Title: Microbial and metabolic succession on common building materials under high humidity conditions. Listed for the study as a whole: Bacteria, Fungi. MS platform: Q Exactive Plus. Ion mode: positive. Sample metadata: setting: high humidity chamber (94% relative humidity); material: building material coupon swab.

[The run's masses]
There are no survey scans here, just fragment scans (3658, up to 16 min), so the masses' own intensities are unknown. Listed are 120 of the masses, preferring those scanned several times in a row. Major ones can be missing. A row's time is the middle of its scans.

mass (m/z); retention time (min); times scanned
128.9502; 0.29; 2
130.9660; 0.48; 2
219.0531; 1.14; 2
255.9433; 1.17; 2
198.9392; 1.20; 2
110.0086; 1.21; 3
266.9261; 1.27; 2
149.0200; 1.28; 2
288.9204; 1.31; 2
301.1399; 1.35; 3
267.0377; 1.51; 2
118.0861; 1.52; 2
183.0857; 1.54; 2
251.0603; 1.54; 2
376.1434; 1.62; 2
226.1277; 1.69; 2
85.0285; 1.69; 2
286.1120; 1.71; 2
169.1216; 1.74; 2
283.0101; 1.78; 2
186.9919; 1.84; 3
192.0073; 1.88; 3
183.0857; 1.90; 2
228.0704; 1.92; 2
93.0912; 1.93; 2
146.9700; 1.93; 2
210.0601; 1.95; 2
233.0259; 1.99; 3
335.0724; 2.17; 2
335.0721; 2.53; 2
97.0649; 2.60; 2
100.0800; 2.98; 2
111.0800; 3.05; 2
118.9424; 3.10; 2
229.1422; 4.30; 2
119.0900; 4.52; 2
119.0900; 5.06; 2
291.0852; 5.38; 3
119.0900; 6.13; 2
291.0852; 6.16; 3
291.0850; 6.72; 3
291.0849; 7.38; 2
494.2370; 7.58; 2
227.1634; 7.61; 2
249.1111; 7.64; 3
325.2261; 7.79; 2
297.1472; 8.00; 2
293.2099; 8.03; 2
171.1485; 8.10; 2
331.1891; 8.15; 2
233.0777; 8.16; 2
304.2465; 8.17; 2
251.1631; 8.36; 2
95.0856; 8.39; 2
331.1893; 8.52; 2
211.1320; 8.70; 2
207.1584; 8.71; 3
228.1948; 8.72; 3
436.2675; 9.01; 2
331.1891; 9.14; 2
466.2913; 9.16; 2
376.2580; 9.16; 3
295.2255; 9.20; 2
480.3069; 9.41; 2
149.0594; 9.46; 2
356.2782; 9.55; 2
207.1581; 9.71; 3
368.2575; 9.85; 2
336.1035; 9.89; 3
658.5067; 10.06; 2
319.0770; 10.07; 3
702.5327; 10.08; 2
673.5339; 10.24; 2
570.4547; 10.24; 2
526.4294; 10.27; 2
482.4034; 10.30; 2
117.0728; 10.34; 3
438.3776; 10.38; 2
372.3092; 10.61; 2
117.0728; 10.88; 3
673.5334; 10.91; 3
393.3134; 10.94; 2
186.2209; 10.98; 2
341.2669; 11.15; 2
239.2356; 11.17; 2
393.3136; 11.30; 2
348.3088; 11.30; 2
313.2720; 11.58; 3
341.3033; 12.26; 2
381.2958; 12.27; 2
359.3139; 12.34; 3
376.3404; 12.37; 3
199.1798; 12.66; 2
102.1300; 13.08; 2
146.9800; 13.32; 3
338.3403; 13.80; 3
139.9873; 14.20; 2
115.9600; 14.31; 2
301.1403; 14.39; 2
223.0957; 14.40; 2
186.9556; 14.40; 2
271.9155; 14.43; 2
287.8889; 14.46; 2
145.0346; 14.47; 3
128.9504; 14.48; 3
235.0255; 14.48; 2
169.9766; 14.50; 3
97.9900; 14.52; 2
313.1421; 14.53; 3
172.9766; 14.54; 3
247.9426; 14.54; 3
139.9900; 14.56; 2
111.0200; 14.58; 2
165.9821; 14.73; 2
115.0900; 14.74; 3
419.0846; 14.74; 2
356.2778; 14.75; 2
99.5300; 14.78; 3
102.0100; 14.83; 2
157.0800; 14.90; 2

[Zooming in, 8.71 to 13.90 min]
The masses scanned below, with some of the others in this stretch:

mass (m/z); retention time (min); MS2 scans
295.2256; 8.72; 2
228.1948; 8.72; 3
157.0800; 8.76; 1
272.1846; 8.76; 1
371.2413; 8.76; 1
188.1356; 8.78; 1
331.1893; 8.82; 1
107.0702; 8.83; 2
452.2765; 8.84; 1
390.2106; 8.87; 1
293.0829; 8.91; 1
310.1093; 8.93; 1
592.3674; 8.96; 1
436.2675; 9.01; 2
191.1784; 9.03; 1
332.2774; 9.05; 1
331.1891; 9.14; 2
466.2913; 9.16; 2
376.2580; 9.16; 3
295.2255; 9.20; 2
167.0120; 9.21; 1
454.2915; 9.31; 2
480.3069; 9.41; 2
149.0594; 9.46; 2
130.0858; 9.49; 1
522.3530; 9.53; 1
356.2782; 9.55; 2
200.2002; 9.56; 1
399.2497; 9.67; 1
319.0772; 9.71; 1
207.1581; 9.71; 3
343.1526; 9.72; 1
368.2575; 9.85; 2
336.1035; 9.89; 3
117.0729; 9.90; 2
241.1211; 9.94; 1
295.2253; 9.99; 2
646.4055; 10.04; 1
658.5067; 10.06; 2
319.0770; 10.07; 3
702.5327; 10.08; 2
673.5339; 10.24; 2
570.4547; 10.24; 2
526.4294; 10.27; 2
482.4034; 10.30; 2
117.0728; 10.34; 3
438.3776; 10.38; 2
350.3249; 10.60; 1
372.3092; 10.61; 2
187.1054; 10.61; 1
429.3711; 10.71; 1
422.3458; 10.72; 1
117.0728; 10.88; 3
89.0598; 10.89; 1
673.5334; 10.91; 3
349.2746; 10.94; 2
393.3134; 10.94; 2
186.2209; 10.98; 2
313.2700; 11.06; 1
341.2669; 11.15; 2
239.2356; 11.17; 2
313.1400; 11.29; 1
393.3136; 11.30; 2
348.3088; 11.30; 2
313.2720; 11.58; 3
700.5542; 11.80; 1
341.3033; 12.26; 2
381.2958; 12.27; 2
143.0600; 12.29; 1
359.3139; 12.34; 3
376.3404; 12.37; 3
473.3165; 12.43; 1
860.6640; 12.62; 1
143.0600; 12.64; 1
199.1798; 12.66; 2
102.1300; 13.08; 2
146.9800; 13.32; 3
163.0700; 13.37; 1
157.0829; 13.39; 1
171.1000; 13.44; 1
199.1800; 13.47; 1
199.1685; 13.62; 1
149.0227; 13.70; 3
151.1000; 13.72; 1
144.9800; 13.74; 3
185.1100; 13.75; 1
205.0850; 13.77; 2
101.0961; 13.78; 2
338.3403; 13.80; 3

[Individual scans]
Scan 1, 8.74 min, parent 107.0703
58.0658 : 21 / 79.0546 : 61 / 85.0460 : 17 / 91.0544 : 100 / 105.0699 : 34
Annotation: Ion formula C4H11O3+; adduct and structure open. A better scan would help confirm this. Much of the strong signal is not assigned to this ion.

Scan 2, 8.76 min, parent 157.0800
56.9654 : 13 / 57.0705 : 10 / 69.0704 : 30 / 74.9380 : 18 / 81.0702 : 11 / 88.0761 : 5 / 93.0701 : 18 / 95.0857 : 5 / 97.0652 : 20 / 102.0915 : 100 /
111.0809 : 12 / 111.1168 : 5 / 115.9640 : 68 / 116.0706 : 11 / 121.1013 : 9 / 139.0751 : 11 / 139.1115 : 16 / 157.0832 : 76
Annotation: Low-mass fragments fit 95.0857 C7H11+, 93.0701 C7H9+, 81.0702 C6H9+, 69.0704 C5H9+, 57.0705 C4H9+. No formula scored well. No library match.

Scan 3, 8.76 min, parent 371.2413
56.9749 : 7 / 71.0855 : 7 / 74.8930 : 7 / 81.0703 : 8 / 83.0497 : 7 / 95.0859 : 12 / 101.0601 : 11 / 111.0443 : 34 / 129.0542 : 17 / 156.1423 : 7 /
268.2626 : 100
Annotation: Low-mass fragments fit 111.0443 C6H7O2+, 101.0601 C5H9O2+, 95.0859 C7H11+, 83.0497 C5H7O+, 81.0703 C6H9+, 71.0855 C5H11+. No formula scored well. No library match.

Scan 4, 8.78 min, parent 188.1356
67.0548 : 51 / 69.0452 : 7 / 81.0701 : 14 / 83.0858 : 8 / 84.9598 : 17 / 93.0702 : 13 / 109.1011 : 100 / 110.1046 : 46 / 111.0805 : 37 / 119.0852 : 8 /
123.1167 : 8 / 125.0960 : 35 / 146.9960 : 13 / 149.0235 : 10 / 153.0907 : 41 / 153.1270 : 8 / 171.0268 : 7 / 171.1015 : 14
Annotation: Ion formula probably C10H19O3+. The selected precursor is its M+1 isotope peak. (p = 0.67)

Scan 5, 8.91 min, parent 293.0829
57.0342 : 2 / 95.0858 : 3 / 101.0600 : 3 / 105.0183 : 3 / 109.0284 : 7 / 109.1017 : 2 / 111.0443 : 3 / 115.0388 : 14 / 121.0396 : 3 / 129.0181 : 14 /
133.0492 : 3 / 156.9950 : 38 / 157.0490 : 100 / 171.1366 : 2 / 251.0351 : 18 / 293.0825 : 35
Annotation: Likely 4-((4-Isopropoxyphenyl)sulfonyl)phenol, CC(C)Oc1ccc(S(=O)(=O)c2ccc(O)cc2)cc1 (C15H16O4S, [M+H]+). (p = 0.87).
Ranked candidates for C15H16O4S [M+H]+:
4-((4-Isopropoxyphenyl)sulfonyl)phenol, CC(C)Oc1ccc(S(=O)(=O)c2ccc(O)cc2)cc1: 87%
something else: 13%
Fragment ions:
109.0284: C6H5O2+
115.0388: C5H7O3+
129.0181: C5H5O4+
156.9950: C6H5O3S+
157.0490: C7H9O4+
251.0351: C12H11O4S+ loss of C3H6
293.0825: C15H17O4S+ (precursor)

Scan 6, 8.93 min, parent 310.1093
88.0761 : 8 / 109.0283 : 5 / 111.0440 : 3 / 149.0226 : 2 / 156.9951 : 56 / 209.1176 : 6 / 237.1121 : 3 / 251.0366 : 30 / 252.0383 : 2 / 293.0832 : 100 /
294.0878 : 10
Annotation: Elutes with scan 5, and the two masses fit one molecule, C15H16O4S, as [M+H]+ there and [M+NH4]+ here. [M+NH4]+ of C15H16O4S; best candidate, uncertain: 4-((4-Isopropoxyphenyl)sulfonyl)phenol, CC(C)Oc1ccc(S(=O)(=O)c2ccc(O)cc2)cc1. (p = 0.60).
Ranked candidates for C15H16O4S [M+NH4]+:
4-((4-Isopropoxyphenyl)sulfonyl)phenol, CC(C)Oc1ccc(S(=O)(=O)c2ccc(O)cc2)cc1: 60%
something else: 40%
Fragment ions:
109.0283: C6H5O2+
156.9951: C6H5O3S+
209.1176: C12H17O3+
251.0366: C12H11O4S+ loss of C3H9N
293.0832: C15H17O4S+ loss of NH3

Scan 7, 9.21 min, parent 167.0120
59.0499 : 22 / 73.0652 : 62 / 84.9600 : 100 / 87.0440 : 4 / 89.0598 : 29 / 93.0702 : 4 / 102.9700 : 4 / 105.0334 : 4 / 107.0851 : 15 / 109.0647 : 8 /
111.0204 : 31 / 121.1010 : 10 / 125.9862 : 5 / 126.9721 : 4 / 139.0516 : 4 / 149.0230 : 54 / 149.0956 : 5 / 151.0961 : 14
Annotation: Low-mass fragments fit 59.0499 C3H7O+. No formula scored well. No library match.

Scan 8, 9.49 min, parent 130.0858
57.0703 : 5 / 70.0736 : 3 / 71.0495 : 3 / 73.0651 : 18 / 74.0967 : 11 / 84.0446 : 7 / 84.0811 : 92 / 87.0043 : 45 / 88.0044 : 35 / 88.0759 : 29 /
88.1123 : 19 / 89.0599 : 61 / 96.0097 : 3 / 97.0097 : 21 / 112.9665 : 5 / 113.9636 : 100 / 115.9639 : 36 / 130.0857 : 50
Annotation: Ion formula C6H12NO2+; adduct and structure open.

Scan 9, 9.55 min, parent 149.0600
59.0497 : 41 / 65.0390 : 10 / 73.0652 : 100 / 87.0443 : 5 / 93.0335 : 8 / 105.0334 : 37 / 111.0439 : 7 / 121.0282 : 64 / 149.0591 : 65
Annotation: Ion C9H9O2+, likely [M+H]+ of C9H8O2; structure open.

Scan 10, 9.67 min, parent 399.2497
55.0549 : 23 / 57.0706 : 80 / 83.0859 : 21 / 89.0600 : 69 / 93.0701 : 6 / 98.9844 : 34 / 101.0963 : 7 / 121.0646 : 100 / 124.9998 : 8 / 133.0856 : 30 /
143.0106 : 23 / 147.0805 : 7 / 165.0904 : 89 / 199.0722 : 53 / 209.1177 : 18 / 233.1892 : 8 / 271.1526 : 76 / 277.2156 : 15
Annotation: Likely Tri(butoxyethyl)phosphate, CCCCOCCOP(=O)(OCCOCCCC)OCCOCCCC or a close isomer (C18H39O7P, [M+H]+). (p = 0.88).
Ranked candidates for C18H39O7P [M+H]+:
Tri(butoxyethyl)phosphate, CCCCOCCOP(=O)(OCCOCCCC)OCCOCCCC: 50%
tris(2-butan-2-yloxyethyl) phosphate, CCC(C)OCCOP(=O)(OCCOC(C)CC)OCCOC(C)CC: 3%
something else: 47%
Fragment ions:
55.0549: C4H7+
57.0706: C4H9+
83.0859: C6H11+
89.0600: C4H9O2+
93.0701: C7H9+
98.9844: H4O4P+
101.0963: C6H13O+
121.0646: C8H9O+
124.9998: C2H6O4P+
133.0856: C6H13O3+
143.0106: C2H8O5P+
147.0805: C10H11O+
165.0904: C10H13O2+
199.0722: C6H16O5P+
209.1177: C12H17O3+
233.1892: C16H25O+

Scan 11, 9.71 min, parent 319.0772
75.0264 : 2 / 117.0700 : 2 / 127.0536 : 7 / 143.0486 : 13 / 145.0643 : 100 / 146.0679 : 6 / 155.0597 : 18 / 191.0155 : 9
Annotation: Ion C20H15O2S+, likely [M+H]+ of C20H14O2S; structure open. (p = 0.95). Class: Naphthalenes.
Ranked candidates for C20H14O2S [M+H]+:
2-naphthalen-2-ylsulfonylnaphthalene, O=S(=O)(c1ccc2ccccc2c1)c1ccc2ccccc2c1: 18%
1-naphthalen-1-ylsulfonylnaphthalene, O=S(=O)(c1cccc2ccccc12)c1cccc2ccccc12: 15%
2-naphthalen-1-ylsulfonylnaphthalene, O=S(=O)(c1ccc2ccccc2c1)c1cccc2ccccc12: 10%
something else: 57%
Fragment ions:
127.0536: C10H7+
143.0486: C10H7O+
145.0643: C10H9O+
191.0155: C10H7O2S+

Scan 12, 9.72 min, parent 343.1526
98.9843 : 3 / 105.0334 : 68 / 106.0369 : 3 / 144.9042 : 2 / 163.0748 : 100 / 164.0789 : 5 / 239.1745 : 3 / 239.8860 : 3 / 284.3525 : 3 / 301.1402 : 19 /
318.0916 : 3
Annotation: [M+H]+ of C20H22O5; a weak lead is Di(propylene glycol) dibenzoate, CC(COCC(C)OC(=O)c1ccccc1)OC(=O)c1ccccc1 or something close to it. A better scan would help confirm this. (p = 0.68).
Ranked candidates for C20H22O5 [M+H]+:
Di(propylene glycol) dibenzoate, CC(COCC(C)OC(=O)c1ccccc1)OC(=O)c1ccccc1: 44%
2-(2-benzoyloxypropoxy)propyl benzoate, CC(COC(=O)c1ccccc1)OCC(C)OC(=O)c1ccccc1: 17%
3-(3-benzoyloxypropoxy)propyl benzoate, O=C(OCCCOCCCOC(=O)c1ccccc1)c1ccccc1: 8%
2-(1-benzoyloxypropan-2-yloxy)propyl benzoate, CC(COC(=O)c1ccccc1)OC(C)COC(=O)c1ccccc1: 5%
3-(2-benzoyloxypropoxy)propyl benzoate, CC(COCCCOC(=O)c1ccccc1)OC(=O)c1ccccc1: 3%
something else: 23%
Fragment ions:
105.0334: C7H5O+
163.0748: C10H11O2+

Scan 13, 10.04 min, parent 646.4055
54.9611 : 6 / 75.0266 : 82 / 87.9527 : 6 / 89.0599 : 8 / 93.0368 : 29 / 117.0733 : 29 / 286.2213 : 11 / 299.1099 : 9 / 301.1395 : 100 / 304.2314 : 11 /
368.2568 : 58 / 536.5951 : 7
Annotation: Ion formula probably C40H56NO6+. Another ion of the same compound would help confirm this. Much of the strong signal is not assigned to this ion.

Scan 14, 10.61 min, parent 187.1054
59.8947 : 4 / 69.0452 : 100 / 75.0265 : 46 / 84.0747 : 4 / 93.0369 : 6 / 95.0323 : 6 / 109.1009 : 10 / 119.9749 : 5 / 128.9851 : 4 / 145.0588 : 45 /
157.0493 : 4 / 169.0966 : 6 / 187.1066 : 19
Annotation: Precursor loses C3H6 to 145.0588. No formula scored well. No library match.

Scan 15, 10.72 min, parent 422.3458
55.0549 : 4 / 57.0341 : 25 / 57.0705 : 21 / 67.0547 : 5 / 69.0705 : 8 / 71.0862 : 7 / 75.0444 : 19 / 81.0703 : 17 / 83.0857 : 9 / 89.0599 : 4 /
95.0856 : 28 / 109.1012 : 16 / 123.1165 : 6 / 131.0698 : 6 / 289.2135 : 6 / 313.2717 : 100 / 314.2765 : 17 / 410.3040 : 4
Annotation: [M+NH4]+ of C22H44O6; a weak lead is [3-(2,3-dihydroxypropoxy)-2-hydroxypropyl] hexadecanoate, CCCCCCCCCCCCCCCC(=O)OCC(O)COCC(O)CO or something close to it. (p = 0.52). Class: Glycerolipids.
Ranked candidates for C22H44O6 [M+NH4]+:
[3-(2,3-dihydroxypropoxy)-2-hydroxypropyl] hexadecanoate, CCCCCCCCCCCCCCCC(=O)OCC(O)COCC(O)CO: 42%
CC(C)CCCCCCCCCCCCC(=O)OCC(O)COCC(O)CO: 5%
CCCCCCCCCCCCCCCC(=O)OC(CO)COCC(O)CO (in silico): 5%
[2-(2,3-dihydroxypropoxy)-3-hydroxypropyl] hexadecanoate, CCCCCCCCCCCCCCCC(=O)OCC(CO)OCC(O)CO: 4%
something else: 44%
Fragment ions:
55.0549: C4H7+
57.0341: C3H5O+
57.0705: C4H9+
67.0547: C5H7+
69.0705: C5H9+
71.0862: C5H11+
75.0444: C3H7O2+
81.0703: C6H9+
83.0857: C6H11+
95.0856: C7H11+
109.1012: C8H13+
123.1165: C9H15+
131.0698: C6H11O3+
313.2717: C19H37O3+

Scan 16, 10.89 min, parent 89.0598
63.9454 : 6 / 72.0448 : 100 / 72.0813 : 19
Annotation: Ion formula probably C4H9O2+. May be an in-source fragment. Much of the strong signal is not assigned to this ion.

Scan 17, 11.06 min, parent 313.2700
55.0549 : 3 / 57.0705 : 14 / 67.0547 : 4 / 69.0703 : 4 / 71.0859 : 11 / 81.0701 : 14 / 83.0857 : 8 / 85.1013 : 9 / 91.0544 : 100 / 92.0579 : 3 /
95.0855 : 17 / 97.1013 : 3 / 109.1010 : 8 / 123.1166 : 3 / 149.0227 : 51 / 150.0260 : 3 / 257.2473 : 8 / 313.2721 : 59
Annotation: A weak lead: MG 16:0, C19H38O4, [M+H-H2O]+. (p = 0.57).
Fragment ions:
57.0705: C4H9+
69.0703: C5H9+
71.0859: C5H11+
81.0701: C6H9+
83.0857: C6H11+
85.1013: C6H13+
91.0544: C7H7+
95.0855: C7H11+
109.1010: C8H13+
257.2473: C16H33O2+ loss of C3H4O
313.2721: C19H37O3+ (precursor)

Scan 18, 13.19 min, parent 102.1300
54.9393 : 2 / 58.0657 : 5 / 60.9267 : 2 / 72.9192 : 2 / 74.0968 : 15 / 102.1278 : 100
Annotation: Ion C6H16N+, likely [M+H]+ of C6H15N; structure open. (p = 0.89).
Ranked candidates for C6H15N [M+H]+:
Triethylamine, CCN(CC)CC: 26%
hexylamine, CCCCCCN: 17%
something else: 57%
Fragment ions:
58.0657: C3H8N+ loss of C3H8
74.0968: C4H12N+ loss of C2H4
102.1278: C6H16N+ (precursor)

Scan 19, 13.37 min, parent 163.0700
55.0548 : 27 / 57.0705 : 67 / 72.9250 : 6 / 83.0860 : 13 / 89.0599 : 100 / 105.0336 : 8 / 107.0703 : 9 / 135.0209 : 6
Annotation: Low-mass fragments fit 107.0703 C4H11O3+, 89.0599 C4H9O2+. No formula scored well. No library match.

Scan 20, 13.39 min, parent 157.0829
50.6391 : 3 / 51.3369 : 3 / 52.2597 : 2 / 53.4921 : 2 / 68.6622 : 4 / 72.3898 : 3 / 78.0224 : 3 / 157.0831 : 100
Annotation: Ion formula C6H14NaO3+; adduct and structure open. Another ion of the same compound would help confirm this.

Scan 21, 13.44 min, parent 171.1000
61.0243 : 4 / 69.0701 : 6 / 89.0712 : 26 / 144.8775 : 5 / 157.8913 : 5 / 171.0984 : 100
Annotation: Low-mass fragments fit 69.0701 C5H9+. No formula scored well. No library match.

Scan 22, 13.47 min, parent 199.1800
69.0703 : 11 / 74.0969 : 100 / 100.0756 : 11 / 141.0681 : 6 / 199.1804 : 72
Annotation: Ion C11H23N2O+, likely [M+H]+ of C11H22N2O; structure open. (p = 0.89).
Ranked candidates for C11H22N2O [M+H]+:
3-cyclohexyl-1,1-diethylurea, CCN(CC)C(=O)NC1CCCCC1: 22%
something else: 78%
Fragment ions:
69.0703: C5H9+
74.0969: C4H12N+
100.0756: C5H10NO+ loss of C6H13N
199.1804: C11H23N2O+ (precursor)

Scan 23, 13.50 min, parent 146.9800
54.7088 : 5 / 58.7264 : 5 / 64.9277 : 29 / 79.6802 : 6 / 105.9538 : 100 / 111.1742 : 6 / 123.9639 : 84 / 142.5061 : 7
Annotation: Reads as inorganic or metal-containing ion. (p = 0.80)

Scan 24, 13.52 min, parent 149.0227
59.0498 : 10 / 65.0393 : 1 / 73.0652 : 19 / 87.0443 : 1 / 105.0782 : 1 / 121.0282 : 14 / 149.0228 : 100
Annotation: Ion formula C8H5O3+; adduct and structure open.

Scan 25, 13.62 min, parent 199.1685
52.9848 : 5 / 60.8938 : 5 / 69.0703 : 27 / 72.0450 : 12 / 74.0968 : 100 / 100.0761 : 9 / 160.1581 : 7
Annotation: Ion formula C12H23O2+; adduct and structure open. A better scan would help confirm this. Much of the strong signal is not assigned to this ion.

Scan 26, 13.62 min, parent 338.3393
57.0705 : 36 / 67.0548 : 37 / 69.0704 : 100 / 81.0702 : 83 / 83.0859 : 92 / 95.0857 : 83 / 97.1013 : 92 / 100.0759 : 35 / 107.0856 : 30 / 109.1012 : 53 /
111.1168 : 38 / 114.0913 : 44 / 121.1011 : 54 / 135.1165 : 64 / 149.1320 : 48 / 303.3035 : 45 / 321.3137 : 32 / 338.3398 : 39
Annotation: Ion C22H44NO+, likely [M+H]+ of C22H43NO; structure open. (p = 0.96).
Fragment ions:
57.0705: C4H9+
67.0548: C5H7+
69.0704: C5H9+
81.0702: C6H9+
83.0859: C6H11+
95.0857: C7H11+
97.1013: C7H13+
100.0759: C5H10NO+
107.0856: C8H11+
109.1012: C8H13+
111.1168: C8H15+
114.0913: C6H12NO+
121.1011: C9H13+
135.1165: C10H15+
149.1320: C11H17+
303.3035: C22H39+ loss of H2O + NH3
321.3137: C22H41O+ loss of NH3
338.3398: C22H44NO+ (precursor)

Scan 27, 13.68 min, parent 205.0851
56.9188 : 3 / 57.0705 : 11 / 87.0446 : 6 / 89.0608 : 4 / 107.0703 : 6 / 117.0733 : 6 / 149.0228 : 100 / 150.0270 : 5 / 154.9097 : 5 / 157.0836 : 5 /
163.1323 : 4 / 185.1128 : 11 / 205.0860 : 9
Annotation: Ion formula C12H13O3+; adduct and structure open. A better scan would help confirm this. (p = 0.98).
Fragment ions:
57.0705: C4H9+
87.0446: C4H7O2+
149.0228: C8H5O3+ loss of C4H8
205.0860: C12H13O3+ (precursor)

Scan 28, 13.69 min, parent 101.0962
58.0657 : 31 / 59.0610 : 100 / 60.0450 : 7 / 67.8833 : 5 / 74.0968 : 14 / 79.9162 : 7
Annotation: Ion formula probably C6H13O+. A better scan would help confirm this. Much of the strong signal is not assigned to this ion.

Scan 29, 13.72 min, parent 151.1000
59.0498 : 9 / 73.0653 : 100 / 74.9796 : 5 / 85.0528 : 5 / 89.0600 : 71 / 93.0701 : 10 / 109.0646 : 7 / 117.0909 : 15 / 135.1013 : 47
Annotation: Low-mass fragments fit 93.0701 C7H9+. No formula scored well. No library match.

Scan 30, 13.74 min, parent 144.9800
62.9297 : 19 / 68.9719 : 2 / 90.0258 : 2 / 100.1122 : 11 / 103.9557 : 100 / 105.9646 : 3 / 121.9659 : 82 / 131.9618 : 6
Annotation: Reads as inorganic or metal-containing ion. (p = 0.80)

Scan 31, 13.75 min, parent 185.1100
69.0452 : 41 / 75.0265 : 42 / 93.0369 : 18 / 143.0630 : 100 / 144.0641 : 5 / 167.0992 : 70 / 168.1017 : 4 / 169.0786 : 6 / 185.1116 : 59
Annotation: Precursor loses H2O to 167.0992, C3H6 to 143.0630. Low-mass fragments fit 69.0452 C3H5N2+. No formula scored well. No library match.

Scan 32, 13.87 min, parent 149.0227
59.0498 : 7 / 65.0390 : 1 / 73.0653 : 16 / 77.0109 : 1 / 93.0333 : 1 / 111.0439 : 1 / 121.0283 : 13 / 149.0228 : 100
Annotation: Ion formula C8H5O3+; adduct and structure open. May be an in-source fragment.

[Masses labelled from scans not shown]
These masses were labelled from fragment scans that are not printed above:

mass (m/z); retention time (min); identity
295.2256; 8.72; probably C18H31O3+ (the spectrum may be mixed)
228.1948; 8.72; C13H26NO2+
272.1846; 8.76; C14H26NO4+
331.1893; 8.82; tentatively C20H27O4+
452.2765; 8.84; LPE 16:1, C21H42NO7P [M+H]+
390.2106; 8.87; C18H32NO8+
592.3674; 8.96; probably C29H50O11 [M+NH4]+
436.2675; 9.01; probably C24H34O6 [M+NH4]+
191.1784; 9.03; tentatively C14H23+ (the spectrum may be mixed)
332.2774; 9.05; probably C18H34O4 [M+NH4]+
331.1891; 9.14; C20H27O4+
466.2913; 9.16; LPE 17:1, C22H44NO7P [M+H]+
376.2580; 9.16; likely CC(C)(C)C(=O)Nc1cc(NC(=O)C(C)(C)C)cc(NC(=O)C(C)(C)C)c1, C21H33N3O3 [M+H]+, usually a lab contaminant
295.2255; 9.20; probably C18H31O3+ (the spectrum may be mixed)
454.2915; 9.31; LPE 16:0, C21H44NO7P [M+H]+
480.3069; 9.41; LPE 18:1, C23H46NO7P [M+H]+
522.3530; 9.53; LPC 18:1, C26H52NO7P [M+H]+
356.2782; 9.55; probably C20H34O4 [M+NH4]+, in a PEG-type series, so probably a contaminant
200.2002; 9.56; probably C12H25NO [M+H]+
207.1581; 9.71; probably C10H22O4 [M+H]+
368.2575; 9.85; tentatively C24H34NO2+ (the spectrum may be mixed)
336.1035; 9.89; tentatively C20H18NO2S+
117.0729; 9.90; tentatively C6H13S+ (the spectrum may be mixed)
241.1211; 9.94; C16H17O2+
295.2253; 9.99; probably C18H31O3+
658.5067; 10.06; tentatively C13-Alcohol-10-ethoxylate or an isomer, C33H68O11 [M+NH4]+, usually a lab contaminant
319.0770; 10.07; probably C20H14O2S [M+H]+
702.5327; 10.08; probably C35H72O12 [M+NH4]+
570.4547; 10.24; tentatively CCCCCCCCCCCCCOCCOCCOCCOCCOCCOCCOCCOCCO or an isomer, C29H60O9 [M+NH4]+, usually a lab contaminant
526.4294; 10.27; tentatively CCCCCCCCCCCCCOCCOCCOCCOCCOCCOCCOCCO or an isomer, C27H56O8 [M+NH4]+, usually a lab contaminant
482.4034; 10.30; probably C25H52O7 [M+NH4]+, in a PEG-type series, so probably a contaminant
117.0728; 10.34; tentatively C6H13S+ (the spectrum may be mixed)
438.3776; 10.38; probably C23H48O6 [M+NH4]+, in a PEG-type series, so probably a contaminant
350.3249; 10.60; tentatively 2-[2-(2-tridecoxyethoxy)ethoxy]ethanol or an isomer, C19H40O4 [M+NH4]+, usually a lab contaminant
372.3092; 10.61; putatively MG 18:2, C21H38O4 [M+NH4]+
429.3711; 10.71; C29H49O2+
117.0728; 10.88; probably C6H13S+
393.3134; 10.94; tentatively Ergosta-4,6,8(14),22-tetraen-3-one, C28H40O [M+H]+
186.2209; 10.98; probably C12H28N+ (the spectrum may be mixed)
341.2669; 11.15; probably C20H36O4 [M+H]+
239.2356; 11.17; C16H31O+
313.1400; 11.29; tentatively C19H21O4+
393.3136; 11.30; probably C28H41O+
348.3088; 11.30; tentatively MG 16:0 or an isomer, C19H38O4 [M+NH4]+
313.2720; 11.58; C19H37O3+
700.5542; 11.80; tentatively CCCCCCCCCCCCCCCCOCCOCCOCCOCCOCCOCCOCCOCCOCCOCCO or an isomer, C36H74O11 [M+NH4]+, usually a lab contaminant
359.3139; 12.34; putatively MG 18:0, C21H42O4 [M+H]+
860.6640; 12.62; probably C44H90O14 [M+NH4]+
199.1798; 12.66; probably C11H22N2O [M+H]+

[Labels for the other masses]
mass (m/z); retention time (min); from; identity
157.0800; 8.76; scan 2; not assigned
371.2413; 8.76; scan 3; not assigned
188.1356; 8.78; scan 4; perhaps an isotope peak of C10H19O3+
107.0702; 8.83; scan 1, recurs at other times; probably C4H11O3+ (the spectrum may be mixed) (perhaps background, or a peak's tail)
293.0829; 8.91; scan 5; likely 4-((4-Isopropoxyphenyl)sulfonyl)phenol, C15H16O4S [M+H]+, usually a lab contaminant
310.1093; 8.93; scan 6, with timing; probably [M+NH4]+ of the molecule that gives 293.0829 (likely 4-((4-Isopropoxyphenyl)sulfonyl)phenol), usually a lab contaminant
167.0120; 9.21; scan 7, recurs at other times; not assigned (perhaps background, or a peak's tail)
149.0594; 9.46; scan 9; probably C9H8O2 [M+H]+
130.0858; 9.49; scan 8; probably C6H12NO2+
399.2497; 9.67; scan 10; likely Tri(butoxyethyl)phosphate or an isomer, C18H39O7P [M+H]+, usually a lab contaminant
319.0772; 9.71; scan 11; probably C20H14O2S [M+H]+
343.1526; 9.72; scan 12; tentatively Di(propylene glycol) dibenzoate or an isomer, C20H22O5 [M+H]+, usually a lab contaminant
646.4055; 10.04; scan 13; tentatively C40H56NO6+ (the spectrum may be mixed)
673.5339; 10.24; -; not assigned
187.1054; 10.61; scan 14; not assigned
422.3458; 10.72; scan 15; tentatively [3-(2,3-dihydroxypropoxy)-2-hydroxypropyl] hexadecanoate or an isomer, C22H44O6 [M+NH4]+, usually a lab contaminant
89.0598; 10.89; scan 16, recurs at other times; tentatively C4H9O2+ (the spectrum may be mixed) (perhaps background, or a peak's tail)
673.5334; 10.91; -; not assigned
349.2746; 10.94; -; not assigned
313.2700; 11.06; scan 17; tentatively MG 16:0, C19H38O4 [M+H-H2O]+
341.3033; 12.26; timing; probably [M+H-H2O]+ of the molecule that gives 359.3139 (putatively MG 18:0)
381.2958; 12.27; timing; probably [M+Na]+ of the molecule that gives 359.3139 (putatively MG 18:0)
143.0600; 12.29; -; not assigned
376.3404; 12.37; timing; probably [M+NH4]+ of the molecule that gives 359.3139 (putatively MG 18:0)
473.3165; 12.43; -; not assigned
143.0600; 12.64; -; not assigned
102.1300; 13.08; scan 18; probably C6H15N [M+H]+
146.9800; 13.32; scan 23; probably an inorganic or metal-containing ion
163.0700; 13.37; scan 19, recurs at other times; not assigned (perhaps background, or a peak's tail)
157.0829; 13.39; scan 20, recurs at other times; probably C6H14NaO3+ (perhaps background, or a peak's tail)
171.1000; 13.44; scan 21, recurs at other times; not assigned (perhaps background, or a peak's tail)
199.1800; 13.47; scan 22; probably C11H22N2O [M+H]+
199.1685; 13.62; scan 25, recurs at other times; probably C12H23O2+ (the spectrum may be mixed) (perhaps background, or a peak's tail)
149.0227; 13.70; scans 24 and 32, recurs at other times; probably C8H5O3+ (perhaps background, or a peak's tail)
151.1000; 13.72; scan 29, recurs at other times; not assigned (perhaps background, or a peak's tail)
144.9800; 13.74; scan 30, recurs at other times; probably an inorganic or metal-containing ion (perhaps background, or a peak's tail)
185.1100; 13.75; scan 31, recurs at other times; not assigned (perhaps background, or a peak's tail)
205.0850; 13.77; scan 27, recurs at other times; probably C12H13O3+ (perhaps background, or a peak's tail)
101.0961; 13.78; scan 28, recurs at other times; tentatively C6H13O+ (the spectrum may be mixed) (perhaps background, or a peak's tail)
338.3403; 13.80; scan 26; probably C22H43NO [M+H]+

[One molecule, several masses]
- At 8.91 min, 2 masses probably come from one molecule, likely 4-((4-Isopropoxyphenyl)sulfonyl)phenol (C15H16O4S), usually a lab contaminant: 293.0829 [M+H]+ and 310.1093 [M+NH4]+.
- At 12.34 min, 4 masses probably come from one molecule, putatively MG 18:0 (C21H42O4): 359.3139 [M+H]+, 381.2958 [M+Na]+, 376.3404 [M+NH4]+ and 341.3033 [M+H-H2O]+.